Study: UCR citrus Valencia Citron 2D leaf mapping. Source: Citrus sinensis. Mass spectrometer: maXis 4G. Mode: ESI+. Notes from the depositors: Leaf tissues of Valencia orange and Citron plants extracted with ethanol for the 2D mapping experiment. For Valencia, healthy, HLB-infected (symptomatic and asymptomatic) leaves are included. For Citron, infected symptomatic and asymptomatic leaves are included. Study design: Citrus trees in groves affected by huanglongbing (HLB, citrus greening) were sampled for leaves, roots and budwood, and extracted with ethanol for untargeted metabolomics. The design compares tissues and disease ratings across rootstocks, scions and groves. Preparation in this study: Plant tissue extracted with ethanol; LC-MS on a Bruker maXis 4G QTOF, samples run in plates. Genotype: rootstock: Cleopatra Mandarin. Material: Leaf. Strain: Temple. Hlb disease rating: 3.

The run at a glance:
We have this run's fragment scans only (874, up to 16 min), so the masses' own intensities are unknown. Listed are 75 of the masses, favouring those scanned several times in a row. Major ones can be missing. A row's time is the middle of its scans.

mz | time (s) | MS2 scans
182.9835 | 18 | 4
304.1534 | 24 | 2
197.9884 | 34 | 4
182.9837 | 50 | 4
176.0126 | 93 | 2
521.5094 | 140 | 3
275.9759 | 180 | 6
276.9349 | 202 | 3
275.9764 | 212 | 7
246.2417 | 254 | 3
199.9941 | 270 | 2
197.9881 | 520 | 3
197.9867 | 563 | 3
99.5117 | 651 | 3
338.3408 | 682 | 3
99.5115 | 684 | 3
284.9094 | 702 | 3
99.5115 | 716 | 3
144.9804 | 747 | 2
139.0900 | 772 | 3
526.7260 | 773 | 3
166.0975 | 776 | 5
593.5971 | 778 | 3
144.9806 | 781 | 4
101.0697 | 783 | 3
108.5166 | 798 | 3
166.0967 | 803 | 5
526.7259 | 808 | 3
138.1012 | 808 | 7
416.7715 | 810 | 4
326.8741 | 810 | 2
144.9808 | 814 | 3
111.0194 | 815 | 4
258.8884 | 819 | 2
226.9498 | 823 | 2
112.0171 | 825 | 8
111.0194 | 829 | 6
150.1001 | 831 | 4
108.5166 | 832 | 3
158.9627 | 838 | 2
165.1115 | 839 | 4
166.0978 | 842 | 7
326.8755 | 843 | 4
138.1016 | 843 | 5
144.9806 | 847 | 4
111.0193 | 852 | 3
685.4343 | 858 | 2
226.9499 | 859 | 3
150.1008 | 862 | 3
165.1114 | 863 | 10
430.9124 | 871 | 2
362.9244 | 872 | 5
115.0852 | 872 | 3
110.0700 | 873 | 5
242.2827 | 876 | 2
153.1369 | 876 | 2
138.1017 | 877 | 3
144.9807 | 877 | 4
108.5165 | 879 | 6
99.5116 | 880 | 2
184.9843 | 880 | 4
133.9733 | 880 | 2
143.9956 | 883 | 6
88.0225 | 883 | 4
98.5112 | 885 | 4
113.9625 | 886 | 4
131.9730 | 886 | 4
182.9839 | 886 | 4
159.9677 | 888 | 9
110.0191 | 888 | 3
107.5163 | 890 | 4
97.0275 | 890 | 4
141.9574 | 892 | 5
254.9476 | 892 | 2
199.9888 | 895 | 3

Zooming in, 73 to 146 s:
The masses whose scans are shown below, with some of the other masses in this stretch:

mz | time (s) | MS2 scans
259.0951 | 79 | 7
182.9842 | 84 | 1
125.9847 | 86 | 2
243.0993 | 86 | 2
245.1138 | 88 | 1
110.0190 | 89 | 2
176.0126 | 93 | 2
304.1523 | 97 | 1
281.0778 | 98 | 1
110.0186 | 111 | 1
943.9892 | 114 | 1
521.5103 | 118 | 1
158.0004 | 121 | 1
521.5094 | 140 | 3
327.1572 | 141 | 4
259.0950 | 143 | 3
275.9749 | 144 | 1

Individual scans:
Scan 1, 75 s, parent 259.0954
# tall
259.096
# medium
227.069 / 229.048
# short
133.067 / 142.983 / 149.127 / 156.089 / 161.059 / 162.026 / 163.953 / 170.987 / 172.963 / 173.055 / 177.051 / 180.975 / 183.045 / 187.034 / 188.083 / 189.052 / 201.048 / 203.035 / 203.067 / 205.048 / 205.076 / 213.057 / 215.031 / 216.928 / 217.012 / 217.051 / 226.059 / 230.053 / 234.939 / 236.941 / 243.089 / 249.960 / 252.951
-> Ion formula probably C15H15O4+.

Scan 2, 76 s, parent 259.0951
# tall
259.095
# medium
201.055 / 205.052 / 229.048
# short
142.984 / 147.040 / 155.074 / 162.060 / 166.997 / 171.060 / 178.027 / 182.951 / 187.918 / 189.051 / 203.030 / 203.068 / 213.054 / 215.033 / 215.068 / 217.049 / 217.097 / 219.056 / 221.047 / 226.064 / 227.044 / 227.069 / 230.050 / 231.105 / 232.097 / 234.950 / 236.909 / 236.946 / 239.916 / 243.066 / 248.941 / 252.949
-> Ion formula probably C15H15O4+.

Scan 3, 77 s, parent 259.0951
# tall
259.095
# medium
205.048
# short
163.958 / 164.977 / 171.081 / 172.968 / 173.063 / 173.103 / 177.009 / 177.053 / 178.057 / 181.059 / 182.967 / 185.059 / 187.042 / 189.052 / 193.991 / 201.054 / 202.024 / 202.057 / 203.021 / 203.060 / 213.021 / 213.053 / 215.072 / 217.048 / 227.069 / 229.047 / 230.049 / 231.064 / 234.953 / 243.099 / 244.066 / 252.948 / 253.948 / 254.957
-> Ion formula probably C15H15O4+.

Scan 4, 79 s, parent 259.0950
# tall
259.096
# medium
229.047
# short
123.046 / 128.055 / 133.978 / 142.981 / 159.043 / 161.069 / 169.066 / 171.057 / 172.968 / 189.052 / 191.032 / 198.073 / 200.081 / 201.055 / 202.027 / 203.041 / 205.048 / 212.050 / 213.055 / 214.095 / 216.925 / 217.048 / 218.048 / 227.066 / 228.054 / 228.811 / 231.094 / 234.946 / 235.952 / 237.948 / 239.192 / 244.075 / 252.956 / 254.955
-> Composition C15H15O4+; not identified further. A better scan would help confirm this.

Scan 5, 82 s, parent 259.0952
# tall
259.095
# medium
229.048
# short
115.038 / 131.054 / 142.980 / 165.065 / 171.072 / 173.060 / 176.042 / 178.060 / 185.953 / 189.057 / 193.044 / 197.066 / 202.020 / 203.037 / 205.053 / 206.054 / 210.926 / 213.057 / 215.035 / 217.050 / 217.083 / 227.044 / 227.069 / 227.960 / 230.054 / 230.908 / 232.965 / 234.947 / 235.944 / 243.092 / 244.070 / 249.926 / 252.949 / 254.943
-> Ion formula probably C15H15O4+.

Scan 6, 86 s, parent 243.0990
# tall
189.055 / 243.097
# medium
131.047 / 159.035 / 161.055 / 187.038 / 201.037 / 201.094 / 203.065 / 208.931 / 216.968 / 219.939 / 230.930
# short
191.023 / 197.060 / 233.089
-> Ion formula probably C13H16NaO3+.

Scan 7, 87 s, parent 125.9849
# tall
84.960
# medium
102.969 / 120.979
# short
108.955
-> Likely calcium adduct ion: CaC3H4NO2+.

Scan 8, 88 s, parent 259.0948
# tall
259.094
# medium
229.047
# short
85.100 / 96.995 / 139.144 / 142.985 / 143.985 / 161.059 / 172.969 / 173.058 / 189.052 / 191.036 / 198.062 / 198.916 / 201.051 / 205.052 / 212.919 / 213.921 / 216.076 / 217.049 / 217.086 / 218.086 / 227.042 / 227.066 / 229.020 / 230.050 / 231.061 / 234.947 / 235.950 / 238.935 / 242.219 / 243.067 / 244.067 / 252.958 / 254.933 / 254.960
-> Composition C15H15O4+; not identified further. A better scan would help confirm this.

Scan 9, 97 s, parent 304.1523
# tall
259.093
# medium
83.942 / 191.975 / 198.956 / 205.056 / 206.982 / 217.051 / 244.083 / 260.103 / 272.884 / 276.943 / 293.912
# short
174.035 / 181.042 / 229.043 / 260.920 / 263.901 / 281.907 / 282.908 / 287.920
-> Composition C17H22NO4+; not identified further. A better scan would help confirm this. Some main peaks are unassigned, so the spectrum may be mixed.

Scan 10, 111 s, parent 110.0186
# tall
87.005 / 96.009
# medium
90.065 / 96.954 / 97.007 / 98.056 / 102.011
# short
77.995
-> Likely inorganic or metal-containing ion. A better scan would help confirm this.

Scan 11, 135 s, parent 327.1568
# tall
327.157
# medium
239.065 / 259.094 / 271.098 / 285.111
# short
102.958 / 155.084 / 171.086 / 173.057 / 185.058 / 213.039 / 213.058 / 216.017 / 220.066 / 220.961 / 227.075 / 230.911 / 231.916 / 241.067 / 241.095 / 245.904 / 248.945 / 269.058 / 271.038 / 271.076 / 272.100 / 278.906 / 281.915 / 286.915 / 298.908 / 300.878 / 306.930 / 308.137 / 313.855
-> Composition C20H23O4+; not identified further. A better scan would help confirm this.

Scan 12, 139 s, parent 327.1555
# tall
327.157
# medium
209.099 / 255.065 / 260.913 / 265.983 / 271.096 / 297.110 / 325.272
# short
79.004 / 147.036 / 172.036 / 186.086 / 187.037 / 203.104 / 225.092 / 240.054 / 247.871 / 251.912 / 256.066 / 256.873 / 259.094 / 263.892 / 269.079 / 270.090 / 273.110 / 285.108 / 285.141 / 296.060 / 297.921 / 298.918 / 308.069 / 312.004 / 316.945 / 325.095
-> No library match. No formula scored well. Neutral losses: C3H6 to 285.108, C5H8 to 259.094.

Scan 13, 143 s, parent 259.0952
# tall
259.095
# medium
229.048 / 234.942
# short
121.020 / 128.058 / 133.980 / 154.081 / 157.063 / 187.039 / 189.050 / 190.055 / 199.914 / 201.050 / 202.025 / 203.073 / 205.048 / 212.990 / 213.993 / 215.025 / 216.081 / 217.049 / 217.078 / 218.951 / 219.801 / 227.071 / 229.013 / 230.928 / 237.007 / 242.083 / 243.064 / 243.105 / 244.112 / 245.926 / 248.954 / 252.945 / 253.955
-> Ion formula probably C15H15O4+.

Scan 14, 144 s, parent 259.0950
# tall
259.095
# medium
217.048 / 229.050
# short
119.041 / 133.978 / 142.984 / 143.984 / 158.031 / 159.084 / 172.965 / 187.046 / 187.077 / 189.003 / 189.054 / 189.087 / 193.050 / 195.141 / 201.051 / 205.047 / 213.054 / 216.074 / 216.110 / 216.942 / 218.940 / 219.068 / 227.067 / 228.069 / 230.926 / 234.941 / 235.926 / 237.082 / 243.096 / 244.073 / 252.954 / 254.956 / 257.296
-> Composition C15H15O4+; not identified further. A better scan would help confirm this.

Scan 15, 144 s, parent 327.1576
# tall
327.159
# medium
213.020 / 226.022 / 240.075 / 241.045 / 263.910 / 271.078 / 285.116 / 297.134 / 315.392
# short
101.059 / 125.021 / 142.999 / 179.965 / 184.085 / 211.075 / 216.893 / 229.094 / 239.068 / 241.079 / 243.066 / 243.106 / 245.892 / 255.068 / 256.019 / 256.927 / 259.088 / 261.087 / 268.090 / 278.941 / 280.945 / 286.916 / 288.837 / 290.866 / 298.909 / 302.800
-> Ion formula probably C20H23O4+. A better scan would help confirm this. Some main peaks are unassigned, so the spectrum may be mixed.

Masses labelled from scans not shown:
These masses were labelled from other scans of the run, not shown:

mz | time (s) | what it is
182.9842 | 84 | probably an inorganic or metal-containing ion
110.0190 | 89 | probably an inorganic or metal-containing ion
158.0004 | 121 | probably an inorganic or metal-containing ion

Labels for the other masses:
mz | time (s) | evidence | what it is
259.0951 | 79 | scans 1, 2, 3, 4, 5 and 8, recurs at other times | tentatively C15H15O4+ (perhaps background, or a peak's tail)
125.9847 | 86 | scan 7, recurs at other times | probably a calcium adduct ion (perhaps background, or a peak's tail)
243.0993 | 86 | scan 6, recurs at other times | tentatively C13H16NaO3+ (perhaps background, or a peak's tail)
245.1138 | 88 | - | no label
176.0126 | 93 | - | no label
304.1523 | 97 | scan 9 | probably C17H22NO4+ (the spectrum may be mixed)
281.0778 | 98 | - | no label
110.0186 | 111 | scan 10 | probably an inorganic or metal-containing ion
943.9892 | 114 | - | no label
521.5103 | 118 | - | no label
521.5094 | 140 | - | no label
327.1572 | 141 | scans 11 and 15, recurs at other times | probably C20H23O4+ (perhaps background, or a peak's tail)
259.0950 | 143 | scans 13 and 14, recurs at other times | tentatively C15H15O4+ (perhaps background, or a peak's tail)
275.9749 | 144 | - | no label